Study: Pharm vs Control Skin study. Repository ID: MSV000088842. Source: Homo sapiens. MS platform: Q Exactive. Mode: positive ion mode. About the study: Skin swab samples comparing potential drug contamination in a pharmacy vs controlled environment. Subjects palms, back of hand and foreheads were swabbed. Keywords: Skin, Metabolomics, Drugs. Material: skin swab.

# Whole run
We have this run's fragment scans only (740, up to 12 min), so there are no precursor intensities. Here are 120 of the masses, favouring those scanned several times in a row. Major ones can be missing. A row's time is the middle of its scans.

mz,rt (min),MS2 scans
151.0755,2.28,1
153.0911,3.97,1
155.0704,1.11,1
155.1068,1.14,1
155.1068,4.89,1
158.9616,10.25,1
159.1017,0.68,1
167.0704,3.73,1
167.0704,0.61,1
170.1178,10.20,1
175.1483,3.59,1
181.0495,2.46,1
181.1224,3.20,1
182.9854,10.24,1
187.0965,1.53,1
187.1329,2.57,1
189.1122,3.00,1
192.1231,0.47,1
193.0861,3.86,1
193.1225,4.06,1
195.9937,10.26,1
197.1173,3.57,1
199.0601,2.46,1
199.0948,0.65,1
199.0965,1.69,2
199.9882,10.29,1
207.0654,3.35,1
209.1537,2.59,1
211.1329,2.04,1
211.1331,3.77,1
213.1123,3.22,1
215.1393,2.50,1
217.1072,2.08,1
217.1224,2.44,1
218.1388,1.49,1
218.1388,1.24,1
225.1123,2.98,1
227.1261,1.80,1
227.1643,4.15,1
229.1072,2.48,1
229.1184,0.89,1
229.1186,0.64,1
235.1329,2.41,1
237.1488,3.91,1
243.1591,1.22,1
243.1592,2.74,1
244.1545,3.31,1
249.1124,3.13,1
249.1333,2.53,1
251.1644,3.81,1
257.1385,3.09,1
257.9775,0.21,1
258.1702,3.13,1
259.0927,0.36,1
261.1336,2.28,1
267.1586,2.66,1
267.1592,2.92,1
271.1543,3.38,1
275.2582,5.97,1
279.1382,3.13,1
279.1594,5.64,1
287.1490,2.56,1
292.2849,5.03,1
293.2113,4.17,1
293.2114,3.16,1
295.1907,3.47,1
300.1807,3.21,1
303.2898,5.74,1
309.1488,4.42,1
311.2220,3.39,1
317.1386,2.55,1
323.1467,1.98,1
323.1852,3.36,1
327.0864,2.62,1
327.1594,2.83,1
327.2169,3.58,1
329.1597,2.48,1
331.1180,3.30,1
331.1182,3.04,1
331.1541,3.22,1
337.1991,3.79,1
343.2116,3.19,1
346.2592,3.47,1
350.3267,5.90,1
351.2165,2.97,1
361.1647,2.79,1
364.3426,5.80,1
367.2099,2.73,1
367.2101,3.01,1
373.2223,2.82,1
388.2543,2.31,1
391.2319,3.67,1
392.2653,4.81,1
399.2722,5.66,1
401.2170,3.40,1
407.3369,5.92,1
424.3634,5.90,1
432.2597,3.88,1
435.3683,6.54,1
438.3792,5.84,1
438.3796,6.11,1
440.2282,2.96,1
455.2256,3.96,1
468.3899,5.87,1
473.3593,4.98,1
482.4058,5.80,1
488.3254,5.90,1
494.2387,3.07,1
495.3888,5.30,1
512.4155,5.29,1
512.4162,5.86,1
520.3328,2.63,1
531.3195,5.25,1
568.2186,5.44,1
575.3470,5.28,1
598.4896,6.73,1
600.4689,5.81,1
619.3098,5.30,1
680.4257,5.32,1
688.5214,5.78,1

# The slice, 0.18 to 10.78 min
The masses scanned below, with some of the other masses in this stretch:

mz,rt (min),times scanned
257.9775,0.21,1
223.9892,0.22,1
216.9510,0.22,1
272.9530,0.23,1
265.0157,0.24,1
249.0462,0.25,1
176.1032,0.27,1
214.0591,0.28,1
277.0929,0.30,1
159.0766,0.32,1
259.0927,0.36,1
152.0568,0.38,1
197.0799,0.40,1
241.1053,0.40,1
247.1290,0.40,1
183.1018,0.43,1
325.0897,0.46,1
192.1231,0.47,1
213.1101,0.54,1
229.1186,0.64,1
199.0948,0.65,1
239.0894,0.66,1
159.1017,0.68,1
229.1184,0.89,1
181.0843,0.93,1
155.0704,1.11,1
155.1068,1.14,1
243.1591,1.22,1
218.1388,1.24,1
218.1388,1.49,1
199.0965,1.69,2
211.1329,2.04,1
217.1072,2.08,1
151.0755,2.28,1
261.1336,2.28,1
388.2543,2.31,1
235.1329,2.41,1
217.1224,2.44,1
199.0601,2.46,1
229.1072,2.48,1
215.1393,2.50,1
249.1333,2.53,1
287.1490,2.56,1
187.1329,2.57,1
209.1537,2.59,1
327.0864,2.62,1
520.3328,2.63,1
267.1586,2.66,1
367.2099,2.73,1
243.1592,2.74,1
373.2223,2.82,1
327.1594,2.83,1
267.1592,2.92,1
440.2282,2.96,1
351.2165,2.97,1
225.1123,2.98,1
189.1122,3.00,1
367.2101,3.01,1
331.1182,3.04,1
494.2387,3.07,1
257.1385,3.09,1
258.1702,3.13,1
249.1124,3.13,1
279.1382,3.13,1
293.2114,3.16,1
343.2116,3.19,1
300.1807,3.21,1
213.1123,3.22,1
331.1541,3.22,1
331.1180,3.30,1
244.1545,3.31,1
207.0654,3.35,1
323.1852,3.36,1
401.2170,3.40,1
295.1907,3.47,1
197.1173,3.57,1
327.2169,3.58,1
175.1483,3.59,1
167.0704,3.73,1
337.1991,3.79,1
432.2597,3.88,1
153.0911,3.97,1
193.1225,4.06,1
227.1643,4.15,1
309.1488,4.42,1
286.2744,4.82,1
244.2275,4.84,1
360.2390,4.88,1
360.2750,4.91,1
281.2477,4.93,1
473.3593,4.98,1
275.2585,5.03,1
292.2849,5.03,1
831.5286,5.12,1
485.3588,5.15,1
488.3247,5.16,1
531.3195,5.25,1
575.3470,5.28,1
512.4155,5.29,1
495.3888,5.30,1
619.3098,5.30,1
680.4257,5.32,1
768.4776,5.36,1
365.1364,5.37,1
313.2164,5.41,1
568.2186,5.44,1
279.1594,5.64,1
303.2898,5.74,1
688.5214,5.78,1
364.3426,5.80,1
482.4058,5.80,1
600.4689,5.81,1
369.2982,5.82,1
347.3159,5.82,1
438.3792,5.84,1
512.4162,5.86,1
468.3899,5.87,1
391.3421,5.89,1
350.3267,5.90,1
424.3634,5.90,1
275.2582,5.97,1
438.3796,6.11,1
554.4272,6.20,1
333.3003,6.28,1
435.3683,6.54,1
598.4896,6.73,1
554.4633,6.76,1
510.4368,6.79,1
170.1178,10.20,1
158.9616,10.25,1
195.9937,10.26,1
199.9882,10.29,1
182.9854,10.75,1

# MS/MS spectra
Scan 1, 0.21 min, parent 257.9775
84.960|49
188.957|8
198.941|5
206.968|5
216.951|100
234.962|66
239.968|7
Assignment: Reads as inorganic or metal-containing ion. Confidence 0.80.

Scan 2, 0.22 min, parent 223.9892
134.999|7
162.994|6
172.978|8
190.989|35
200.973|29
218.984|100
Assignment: Reads as metal adduct ion. Confidence 0.58.

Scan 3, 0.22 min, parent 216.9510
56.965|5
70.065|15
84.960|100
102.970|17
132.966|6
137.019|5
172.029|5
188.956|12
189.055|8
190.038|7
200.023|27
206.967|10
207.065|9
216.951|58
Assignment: Reads as inorganic or metal-containing ion. A better scan would help confirm this. Confidence 0.78.

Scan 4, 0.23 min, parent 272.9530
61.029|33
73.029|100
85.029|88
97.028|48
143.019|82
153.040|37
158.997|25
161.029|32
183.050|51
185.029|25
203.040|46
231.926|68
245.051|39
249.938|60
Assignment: Reads as inorganic or metal-containing ion. A better scan would help confirm this. Confidence 0.74.

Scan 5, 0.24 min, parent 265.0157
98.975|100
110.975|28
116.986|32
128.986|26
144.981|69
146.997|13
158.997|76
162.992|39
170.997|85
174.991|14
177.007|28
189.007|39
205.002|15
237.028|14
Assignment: Likely calcium adduct ion: CaC12H10O3Na+. Confidence 0.73.

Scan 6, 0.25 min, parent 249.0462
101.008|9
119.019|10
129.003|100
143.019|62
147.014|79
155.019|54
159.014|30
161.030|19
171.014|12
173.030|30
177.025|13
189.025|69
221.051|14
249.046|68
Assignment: Losses from the precursor: CO to 221.051, C2H4O2 to 189.025.

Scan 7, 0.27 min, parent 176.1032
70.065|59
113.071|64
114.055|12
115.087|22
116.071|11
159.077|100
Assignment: Putatively Citrulline (C6H13N3O3, [M+H]+): NC(=O)NCCCC(N)C(=O)O

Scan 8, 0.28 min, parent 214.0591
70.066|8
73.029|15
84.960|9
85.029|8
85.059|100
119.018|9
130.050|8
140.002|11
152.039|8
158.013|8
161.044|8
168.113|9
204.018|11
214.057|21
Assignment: Comes out with scan 7, and together they fit one molecule, C6H13N3O3, as [M+H]+ there and [M+K]+ here. That would make the ion C6H13KN3O3+.

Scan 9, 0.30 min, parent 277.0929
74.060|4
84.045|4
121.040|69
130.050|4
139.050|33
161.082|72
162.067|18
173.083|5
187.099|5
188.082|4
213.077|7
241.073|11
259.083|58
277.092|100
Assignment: Losses from the precursor: H2O to 259.083, 2 H2O to 241.073, CH2O2 + H2O to 213.077. Tentative composition C12H13N4O4+. A better scan would help confirm this. Confidence 0.82.

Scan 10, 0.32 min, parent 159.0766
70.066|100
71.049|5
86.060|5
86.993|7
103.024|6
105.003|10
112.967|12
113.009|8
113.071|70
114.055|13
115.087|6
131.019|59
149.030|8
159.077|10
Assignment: Appears at about the same time as scan 7, and the two masses fit one molecule, C6H13N3O3, as [M+H]+ there and [M+H-NH3]+ here. So this ion is probably C6H11N2O3+.

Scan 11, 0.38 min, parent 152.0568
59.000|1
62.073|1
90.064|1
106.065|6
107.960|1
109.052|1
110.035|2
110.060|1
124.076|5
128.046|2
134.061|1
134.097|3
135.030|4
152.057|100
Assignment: Losses from the precursor: NH3 to 135.030, HNCO to 109.052. The ion is C5H6N5O+.

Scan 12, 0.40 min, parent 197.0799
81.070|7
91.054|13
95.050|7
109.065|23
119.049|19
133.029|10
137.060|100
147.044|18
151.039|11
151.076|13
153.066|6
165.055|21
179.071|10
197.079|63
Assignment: Losses from the precursor: C2H6O to 151.039, C2H4O2 to 137.060. Low-mass fragments fit 151.076 C9H11O2+, 151.039 C8H7O3+, 137.060 C8H9O2+, 109.065 C7H9O+, 91.054 C7H7+.

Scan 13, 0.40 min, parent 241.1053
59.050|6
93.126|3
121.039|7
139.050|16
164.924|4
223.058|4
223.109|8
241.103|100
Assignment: Low-mass fragments fit 121.039 C6H5N2O+, 59.050 C3H7O+.

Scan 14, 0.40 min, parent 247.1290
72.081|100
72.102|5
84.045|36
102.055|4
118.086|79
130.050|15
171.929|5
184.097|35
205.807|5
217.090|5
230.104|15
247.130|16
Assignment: Losses from the precursor: C5H7NO3 to 118.086. [M+H]+ of C10H18N2O5, probably gamma-glutamylvaline, CC(C)C(NC(=O)CCC(N)C(=O)O)C(=O)O. Confidence 0.70.
Possible structures for C10H18N2O5 [M+H]+ (probability):
  gamma-glutamylvaline, CC(C)C(NC(=O)CCC(N)C(=O)O)C(=O)O: 70%
  2-amino-5-[[(1S)-1-carboxybutyl]amino]-5-oxopentanoic acid, CCCC(NC(=O)CCC(N)C(=O)O)C(=O)O: 4%
  something else: 26%

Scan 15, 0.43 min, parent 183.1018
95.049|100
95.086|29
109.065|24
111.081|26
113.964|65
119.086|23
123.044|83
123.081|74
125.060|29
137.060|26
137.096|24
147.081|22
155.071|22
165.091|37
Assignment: Losses from the precursor: H2O to 165.091, CH2O2 to 137.096, C2H6O to 137.060, C2H4O2 to 123.081. Likely formula C10H14O3 ([M+H]+, ion C10H15O3+). A better scan would help confirm this. Confidence 0.78.

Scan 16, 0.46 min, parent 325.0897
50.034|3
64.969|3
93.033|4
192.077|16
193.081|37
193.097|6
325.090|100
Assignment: The ion is C13H18NaO8+. Another ion of the same compound would help confirm this.

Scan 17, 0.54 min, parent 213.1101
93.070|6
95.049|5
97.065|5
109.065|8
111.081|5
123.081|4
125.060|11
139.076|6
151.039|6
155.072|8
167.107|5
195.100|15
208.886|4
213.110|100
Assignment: Losses from the precursor: H2O to 195.100. Tentative composition C9H18NaO4+. A better scan would help confirm this. Confidence 0.70.

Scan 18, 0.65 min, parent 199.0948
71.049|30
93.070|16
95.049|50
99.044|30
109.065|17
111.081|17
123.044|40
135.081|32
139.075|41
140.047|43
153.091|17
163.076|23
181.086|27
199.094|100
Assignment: Low-mass fragments fit 139.075 C8H11O2+, 135.081 C9H11O+, 123.044 C7H7O2+, 99.044 C5H7O2+, 95.049 C6H7O+.

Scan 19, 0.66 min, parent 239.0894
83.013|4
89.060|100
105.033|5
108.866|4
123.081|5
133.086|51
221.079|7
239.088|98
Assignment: Tentative composition C10H16NaO5+. A better scan would help confirm this. Confidence 0.79.

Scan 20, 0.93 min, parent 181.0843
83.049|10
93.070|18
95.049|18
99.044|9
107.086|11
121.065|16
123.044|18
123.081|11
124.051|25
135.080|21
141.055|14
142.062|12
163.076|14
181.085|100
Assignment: Tentative composition C10H13O3+. Confidence 0.85.

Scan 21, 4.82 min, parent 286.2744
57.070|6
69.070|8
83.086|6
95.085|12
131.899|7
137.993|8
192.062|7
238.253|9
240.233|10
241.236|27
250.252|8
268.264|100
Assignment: Likely formula C17H35NO2 ([M+H]+, ion C17H36NO2+). Confidence 0.92.

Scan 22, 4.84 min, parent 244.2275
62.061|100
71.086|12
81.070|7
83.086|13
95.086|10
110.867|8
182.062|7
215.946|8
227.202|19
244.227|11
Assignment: N-acylethanolamine; NAE 12:0; C14H29NO2; [M+H]+.

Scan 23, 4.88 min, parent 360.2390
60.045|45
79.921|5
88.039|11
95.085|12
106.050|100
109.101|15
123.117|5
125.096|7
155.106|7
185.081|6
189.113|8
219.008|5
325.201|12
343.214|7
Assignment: Losses from the precursor: H2O + NH3 to 325.201. Likely formula C18H33NO6 ([M+H]+, ion C18H34NO6+). Confidence 0.87. Likely class: Carboxylic acids and derivatives.
Possible structures for C18H33NO6 [M+H]+ (probability):
  O=C(O)CCCCCCCCCCCCCC(=O)NC(CO)C(=O)O (in silico): 19%
  something else: 81%

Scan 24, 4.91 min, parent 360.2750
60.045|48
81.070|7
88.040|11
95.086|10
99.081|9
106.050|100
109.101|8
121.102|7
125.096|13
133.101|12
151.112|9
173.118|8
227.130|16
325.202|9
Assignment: The ion is C19H38NO5+. Confidence 1.00. Likely class: Carboxylic acids and derivatives.

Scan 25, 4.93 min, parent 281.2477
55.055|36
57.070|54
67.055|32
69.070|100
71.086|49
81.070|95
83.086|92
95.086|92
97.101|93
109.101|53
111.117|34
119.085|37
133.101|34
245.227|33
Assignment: The ion is C18H33O2+. Confidence 1.00. Likely class: Fatty Acyls.

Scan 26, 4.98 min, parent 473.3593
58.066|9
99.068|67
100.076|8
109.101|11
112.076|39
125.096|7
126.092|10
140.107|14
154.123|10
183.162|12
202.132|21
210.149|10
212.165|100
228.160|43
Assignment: Low-mass fragments fit 154.123 C9H16NO+, 140.107 C8H14NO+, 126.092 C7H12NO+, 112.076 C6H10NO+, 109.101 C8H13+. Formula candidates: C25H49N2O6+ 0.39.

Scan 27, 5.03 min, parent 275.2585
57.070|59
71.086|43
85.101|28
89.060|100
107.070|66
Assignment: The ion is C16H35O3+. Confidence 1.00.

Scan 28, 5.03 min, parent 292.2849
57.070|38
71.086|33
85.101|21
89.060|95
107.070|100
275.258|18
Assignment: The ion is C16H38NO3+. Confidence 0.99. Likely class: Organooxygen compounds.
Possible structures for C16H34O3 [M+NH4]+ (probability):
  2-(2-dodecoxyethoxy)ethanol, CCCCCCCCCCCCOCCOCCO: 46%
  2-[2-(10-methylundecoxy)ethoxy]ethanol, CC(C)CCCCCCCCCOCCOCCO: 4%
  2-[2-(9-methylundecoxy)ethoxy]ethanol, CCC(C)CCCCCCCCOCCOCCO: 3%
  something else: 47%

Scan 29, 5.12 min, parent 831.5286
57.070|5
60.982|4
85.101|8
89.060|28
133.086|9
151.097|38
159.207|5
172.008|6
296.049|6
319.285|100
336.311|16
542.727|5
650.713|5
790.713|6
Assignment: Low-mass fragments fit 151.097 C6H15O4+, 133.086 C6H13O3+, 89.060 C4H9O2+, 85.101 C6H13+.

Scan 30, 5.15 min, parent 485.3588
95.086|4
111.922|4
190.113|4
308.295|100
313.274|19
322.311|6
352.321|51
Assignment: Tentative composition C26H49N2O6+. Confidence 0.66.
Possible structures for C26H48N2O6 [M+H]+ (probability):
  CCCCCCCCC=CCCCCCCCC(=O)N(CCO)CCN(CC(=O)O)CC(=O)O: 19%
  CCCCCCCCC=CCCCCCCCC(=O)NCCN(CCOCC(=O)O)CC(=O)O: 5%
  something else: 76%

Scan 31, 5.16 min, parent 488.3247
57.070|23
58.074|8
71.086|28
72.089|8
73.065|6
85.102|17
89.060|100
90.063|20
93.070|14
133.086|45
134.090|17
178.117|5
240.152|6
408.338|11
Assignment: Low-mass fragments fit 133.086 C6H13O3+, 89.060 C4H9O2+, 85.102 C6H13+, 71.086 C5H11+, 57.070 C4H9+.

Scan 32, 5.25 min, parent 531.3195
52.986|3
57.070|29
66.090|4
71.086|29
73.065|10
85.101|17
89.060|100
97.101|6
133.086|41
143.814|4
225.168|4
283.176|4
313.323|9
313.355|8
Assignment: [M+H]+ of C24H50O10S; probably CCCCCCCCCCCCOCCOCCOCCOCCOCCOCCOS(=O)(=O)O or a near isomer. Confidence 0.71.

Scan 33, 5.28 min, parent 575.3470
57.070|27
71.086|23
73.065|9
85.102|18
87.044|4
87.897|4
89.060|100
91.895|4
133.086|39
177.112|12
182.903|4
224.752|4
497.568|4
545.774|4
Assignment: [M+H]+ of C26H54O11S; probably CCCCCCCCCCCCOCCOCCOCCOCCOCCOCCOCCOS(=O)(=O)O or a near isomer. Confidence 0.71.

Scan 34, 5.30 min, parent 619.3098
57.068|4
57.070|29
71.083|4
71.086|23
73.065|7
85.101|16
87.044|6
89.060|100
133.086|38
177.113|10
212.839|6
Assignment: Comes out with scan 33, and the two masses fit one molecule, C26H54O11S, as [M+H]+ there and [M+2Na-H]+ here. Without that clue: Tentative composition C28H52KO12+. Another ion of the same compound would help confirm this. Confidence 0.70.

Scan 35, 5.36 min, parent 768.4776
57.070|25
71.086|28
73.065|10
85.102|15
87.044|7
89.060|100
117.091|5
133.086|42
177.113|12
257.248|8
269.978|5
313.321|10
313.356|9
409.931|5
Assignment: Tentative composition C34H74NO15S+. Confidence 0.58.
Possible structures for C34H70O15S [M+NH4]+ (probability):
  CCCCCCCCCCCCOCCOCCOCCOCCOCCOCCOCCOCCOCCOCCOCCOS(=O)(=O)O: 49%
  something else: 51%

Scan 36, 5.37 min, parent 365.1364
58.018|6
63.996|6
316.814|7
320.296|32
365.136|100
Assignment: Tentative composition C20H22NaO5+. Another ion of the same compound would help confirm this.

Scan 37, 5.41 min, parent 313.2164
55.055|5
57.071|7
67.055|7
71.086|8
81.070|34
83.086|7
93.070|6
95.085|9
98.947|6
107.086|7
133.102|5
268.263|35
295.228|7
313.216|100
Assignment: Tentative composition C21H29O2+. Confidence 0.76.

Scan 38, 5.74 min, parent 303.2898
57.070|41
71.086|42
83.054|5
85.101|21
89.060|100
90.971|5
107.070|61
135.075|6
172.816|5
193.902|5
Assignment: [M+H]+ of C18H38O3; a weak lead is 2-(2-tetradecoxyethoxy)ethanol, CCCCCCCCCCCCCCOCCOCCO or something close to it. Confidence 0.51. Likely class: Organooxygen compounds.
Possible structures for C18H38O3 [M+H]+ (probability):
  2-(2-tetradecoxyethoxy)ethanol, CCCCCCCCCCCCCCOCCOCCO: 35%
  something else: 65%

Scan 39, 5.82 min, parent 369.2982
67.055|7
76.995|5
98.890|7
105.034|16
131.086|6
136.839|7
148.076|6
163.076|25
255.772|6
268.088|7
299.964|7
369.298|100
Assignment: The ion is C20H42NaO4+. Another ion of the same compound would help confirm this.

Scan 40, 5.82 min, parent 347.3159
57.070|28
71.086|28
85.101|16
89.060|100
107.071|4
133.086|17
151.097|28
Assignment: [M+H]+ of C20H42O4; a weak lead is 2-[2-(2-tetradecoxyethoxy)ethoxy]ethanol, CCCCCCCCCCCCCCOCCOCCOCCO or something close to it. Confidence 0.53. Likely class: Organooxygen compounds.
Possible structures for C20H42O4 [M+H]+ (probability):
  2-[2-(2-tetradecoxyethoxy)ethoxy]ethanol, CCCCCCCCCCCCCCOCCOCCOCCO: 44%
  something else: 56%

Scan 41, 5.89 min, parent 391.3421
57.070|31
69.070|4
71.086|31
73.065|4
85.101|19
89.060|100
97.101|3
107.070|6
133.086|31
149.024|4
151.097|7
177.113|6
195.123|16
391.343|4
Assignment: [M+H]+ of C22H46O5; a weak lead is 2-[2-[2-(2-tetradecoxyethoxy)ethoxy]ethoxy]ethanol, CCCCCCCCCCCCCCOCCOCCOCCOCCO or something close to it. Confidence 0.65.

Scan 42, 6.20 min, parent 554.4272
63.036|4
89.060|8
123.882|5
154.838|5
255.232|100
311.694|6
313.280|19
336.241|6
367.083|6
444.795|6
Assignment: [M+NH4]+ of C28H56O9; a weak lead is CCCCCCCCCCCCCC(=O)OCCOCCOCCOCCOCCOCCOCCO or something close to it. Confidence 0.70. Likely class: Fatty Acyls. A better scan would help confirm this.

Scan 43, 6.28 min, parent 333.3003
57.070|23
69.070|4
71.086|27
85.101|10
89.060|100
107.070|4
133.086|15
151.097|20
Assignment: [M+H]+ of C19H40O4; a weak lead is 2-[2-(2-tridecoxyethoxy)ethoxy]ethanol, CCCCCCCCCCCCCOCCOCCOCCO or something close to it. Confidence 0.64.

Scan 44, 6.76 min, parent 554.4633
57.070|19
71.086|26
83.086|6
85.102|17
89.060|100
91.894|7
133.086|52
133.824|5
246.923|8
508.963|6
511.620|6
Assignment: [M+NH4]+ of C29H60O8; a weak lead is CCCCCCCCCCCCCCCOCCOCCOCCOCCOCCOCCOCCO or something close to it. Confidence 0.61.

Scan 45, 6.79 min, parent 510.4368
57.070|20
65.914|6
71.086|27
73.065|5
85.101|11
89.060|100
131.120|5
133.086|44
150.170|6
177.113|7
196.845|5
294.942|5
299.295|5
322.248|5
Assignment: [M+NH4]+ of C27H56O7; a weak lead is CCCCCCCCCCCCCCCOCCOCCOCCOCCOCCOCCO or something close to it. Confidence 0.63.

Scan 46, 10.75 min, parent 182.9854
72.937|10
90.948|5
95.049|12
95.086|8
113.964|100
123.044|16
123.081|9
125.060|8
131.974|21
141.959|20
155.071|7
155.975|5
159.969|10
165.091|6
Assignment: Likely iron adduct ion: FeC5H7N2O2+. Confidence 0.93.

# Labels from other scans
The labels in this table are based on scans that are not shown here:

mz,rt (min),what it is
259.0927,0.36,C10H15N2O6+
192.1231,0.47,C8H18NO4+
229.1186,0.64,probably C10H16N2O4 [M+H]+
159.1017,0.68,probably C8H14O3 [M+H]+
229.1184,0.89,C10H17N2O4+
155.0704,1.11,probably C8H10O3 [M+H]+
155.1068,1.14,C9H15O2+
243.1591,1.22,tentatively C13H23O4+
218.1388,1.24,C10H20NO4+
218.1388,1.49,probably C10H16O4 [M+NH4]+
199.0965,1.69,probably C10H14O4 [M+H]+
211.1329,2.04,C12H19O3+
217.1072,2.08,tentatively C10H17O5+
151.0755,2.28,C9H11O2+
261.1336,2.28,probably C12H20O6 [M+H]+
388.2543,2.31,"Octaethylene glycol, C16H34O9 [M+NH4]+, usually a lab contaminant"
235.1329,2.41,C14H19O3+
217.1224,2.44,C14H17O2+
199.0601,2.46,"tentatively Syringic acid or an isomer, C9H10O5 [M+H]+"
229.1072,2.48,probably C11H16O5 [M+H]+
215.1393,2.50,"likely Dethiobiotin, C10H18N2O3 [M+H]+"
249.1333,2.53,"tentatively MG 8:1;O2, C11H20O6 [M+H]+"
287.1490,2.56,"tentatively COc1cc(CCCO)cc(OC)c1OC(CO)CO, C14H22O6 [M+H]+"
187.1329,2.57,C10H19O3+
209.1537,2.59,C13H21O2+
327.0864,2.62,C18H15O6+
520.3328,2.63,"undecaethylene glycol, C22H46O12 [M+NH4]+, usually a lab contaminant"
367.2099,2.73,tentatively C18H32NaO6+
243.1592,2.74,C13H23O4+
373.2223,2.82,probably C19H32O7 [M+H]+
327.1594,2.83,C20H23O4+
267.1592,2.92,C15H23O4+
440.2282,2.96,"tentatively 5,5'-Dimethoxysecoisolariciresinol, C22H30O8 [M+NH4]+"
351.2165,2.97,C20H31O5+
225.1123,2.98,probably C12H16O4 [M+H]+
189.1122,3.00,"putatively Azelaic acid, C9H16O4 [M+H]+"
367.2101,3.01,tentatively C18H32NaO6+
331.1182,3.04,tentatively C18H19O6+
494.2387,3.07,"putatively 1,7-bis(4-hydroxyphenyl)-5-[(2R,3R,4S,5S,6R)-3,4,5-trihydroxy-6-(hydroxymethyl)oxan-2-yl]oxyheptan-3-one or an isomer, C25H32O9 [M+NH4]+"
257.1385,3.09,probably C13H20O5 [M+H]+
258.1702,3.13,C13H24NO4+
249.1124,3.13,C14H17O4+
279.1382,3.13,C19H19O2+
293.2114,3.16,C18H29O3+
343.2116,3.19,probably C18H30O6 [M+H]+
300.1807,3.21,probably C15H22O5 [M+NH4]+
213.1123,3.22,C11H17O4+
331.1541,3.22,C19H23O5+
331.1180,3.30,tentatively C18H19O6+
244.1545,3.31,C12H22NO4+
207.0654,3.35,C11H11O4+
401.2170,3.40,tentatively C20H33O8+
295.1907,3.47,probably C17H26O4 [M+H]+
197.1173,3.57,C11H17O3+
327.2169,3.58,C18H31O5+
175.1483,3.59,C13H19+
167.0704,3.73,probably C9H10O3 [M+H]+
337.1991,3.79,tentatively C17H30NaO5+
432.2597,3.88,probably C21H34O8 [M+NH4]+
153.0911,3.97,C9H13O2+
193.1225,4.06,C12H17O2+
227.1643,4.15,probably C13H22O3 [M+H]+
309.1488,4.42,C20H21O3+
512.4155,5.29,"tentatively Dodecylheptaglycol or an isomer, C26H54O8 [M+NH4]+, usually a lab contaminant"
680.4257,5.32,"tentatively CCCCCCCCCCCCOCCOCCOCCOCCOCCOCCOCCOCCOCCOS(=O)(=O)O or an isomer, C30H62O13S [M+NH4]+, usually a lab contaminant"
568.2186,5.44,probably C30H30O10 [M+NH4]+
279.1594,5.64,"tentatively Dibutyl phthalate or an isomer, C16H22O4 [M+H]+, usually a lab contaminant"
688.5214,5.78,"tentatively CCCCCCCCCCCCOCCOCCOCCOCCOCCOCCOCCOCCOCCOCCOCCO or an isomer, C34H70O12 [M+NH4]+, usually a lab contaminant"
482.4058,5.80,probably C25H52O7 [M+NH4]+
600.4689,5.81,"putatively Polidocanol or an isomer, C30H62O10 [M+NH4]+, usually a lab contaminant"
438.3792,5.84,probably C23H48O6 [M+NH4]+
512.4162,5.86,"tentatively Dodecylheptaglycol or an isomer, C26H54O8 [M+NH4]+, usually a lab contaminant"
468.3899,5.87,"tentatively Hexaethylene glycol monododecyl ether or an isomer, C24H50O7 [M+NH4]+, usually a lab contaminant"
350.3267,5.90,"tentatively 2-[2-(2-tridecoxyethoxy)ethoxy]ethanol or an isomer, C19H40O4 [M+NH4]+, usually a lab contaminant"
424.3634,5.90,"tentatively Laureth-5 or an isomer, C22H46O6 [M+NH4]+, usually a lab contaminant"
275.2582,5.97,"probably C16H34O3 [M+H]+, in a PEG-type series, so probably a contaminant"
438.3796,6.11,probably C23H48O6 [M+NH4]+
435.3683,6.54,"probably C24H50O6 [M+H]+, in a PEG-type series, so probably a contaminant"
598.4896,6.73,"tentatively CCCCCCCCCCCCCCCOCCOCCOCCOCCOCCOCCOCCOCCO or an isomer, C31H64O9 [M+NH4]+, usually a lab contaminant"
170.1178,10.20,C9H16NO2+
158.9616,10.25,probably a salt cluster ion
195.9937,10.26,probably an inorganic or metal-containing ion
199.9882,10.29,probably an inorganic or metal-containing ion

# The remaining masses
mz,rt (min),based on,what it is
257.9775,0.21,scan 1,probably an inorganic or metal-containing ion
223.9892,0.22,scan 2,probably a metal adduct ion
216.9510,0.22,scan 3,probably an inorganic or metal-containing ion
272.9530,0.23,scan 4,probably an inorganic or metal-containing ion
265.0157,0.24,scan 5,probably a calcium adduct ion
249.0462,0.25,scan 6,unlabelled
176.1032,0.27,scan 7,"putatively Citrulline, C6H13N3O3 [M+H]+"
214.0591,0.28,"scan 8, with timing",probably [M+K]+ of the molecule that gives 176.1032 (putatively Citrulline)
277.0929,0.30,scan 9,tentatively C12H13N4O4+
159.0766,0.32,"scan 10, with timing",probably [M+H-NH3]+ of the molecule that gives 176.1032 (putatively Citrulline)
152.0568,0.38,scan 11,probably C5H6N5O+
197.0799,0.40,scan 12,unlabelled
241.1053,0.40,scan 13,unlabelled
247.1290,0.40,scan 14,"likely gamma-glutamylvaline, C10H18N2O5 [M+H]+"
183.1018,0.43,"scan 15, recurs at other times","probably C10H14O3 [M+H]+ (perhaps background, or a peak's tail)"
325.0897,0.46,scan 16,probably C13H18NaO8+
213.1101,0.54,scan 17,tentatively C9H18NaO4+
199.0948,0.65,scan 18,unlabelled
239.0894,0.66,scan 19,tentatively C10H16NaO5+
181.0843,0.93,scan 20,tentatively C10H13O3+
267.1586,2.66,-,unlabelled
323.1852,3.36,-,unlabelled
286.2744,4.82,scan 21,probably C17H35NO2 [M+H]+
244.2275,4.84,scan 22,"NAE 12:0, C14H29NO2 [M+H]+"
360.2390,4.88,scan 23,probably C18H33NO6 [M+H]+
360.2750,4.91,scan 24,C19H38NO5+
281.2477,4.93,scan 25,C18H33O2+
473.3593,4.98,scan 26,unlabelled
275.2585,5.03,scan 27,"C16H35O3+, in a PEG-type series, so probably a contaminant"
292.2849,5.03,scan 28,C16H38NO3+
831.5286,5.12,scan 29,unlabelled
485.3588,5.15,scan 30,tentatively C26H49N2O6+
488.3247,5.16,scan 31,unlabelled
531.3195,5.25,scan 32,"likely CCCCCCCCCCCCOCCOCCOCCOCCOCCOCCOS(=O)(=O)O or an isomer, C24H50O10S [M+H]+, usually a lab contaminant"
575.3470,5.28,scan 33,"likely CCCCCCCCCCCCOCCOCCOCCOCCOCCOCCOCCOS(=O)(=O)O or an isomer, C26H54O11S [M+H]+, usually a lab contaminant"
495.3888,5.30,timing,"probably [M+H]+ of the molecule that gives 512.4155 (tentatively Dodecylheptaglycol or an isomer), usually a lab contaminant"
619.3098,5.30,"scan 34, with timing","tentatively C28H52KO12+, though it may just be [M+2Na-H]+ of the molecule that gives 575.3470 (likely CCCCCCCCCCCCOCCOCCOCCOCCOCCOCCOCCOS(=O)(=O)O or an isomer), usually a lab contaminant"
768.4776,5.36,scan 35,"tentatively C34H74NO15S+, in a PEG-type series, so probably a contaminant"
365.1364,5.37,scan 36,tentatively C20H22NaO5+
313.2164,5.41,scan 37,tentatively C21H29O2+
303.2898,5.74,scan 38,"tentatively 2-(2-tetradecoxyethoxy)ethanol or an isomer, C18H38O3 [M+H]+, usually a lab contaminant"
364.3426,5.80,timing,"probably [M+NH4]+ of the molecule that gives 347.3159 (tentatively 2-[2-(2-tetradecoxyethoxy)ethoxy]ethanol or an isomer), usually a lab contaminant"
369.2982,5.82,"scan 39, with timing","probably [M+Na]+ of the molecule that gives 347.3159 (tentatively 2-[2-(2-tetradecoxyethoxy)ethoxy]ethanol or an isomer), usually a lab contaminant"
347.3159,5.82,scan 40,"tentatively 2-[2-(2-tetradecoxyethoxy)ethoxy]ethanol or an isomer, C20H42O4 [M+H]+, usually a lab contaminant"
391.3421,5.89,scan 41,"tentatively 2-[2-[2-(2-tetradecoxyethoxy)ethoxy]ethoxy]ethanol or an isomer, C22H46O5 [M+H]+, usually a lab contaminant"
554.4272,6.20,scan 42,"tentatively CCCCCCCCCCCCCC(=O)OCCOCCOCCOCCOCCOCCOCCO or an isomer, C28H56O9 [M+NH4]+, usually a lab contaminant"
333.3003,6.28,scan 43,"tentatively 2-[2-(2-tridecoxyethoxy)ethoxy]ethanol or an isomer, C19H40O4 [M+H]+, usually a lab contaminant"
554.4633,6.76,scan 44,"tentatively CCCCCCCCCCCCCCCOCCOCCOCCOCCOCCOCCOCCO or an isomer, C29H60O8 [M+NH4]+, usually a lab contaminant"
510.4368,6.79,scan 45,"tentatively CCCCCCCCCCCCCCCOCCOCCOCCOCCOCCOCCO or an isomer, C27H56O7 [M+NH4]+, usually a lab contaminant"
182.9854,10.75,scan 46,probably an iron adduct ion

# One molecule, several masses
- At 0.27 min, 3 masses probably come from one molecule, putatively Citrulline (C6H13N3O3): 176.1032 [M+H]+, 214.0591 [M+K]+ and 159.0766 [M+H-NH3]+.
- At 5.29 min, 2 masses probably come from one molecule, tentatively Dodecylheptaglycol or an isomer (C26H54O8), usually a lab contaminant: 512.4155 [M+NH4]+ and 495.3888 [M+H]+.
- At 5.82 min, 3 masses probably come from one molecule, tentatively 2-[2-(2-tetradecoxyethoxy)ethoxy]ethanol or an isomer (C20H42O4), usually a lab contaminant: 347.3159 [M+H]+, 369.2982 [M+Na]+ and 364.3426 [M+NH4]+.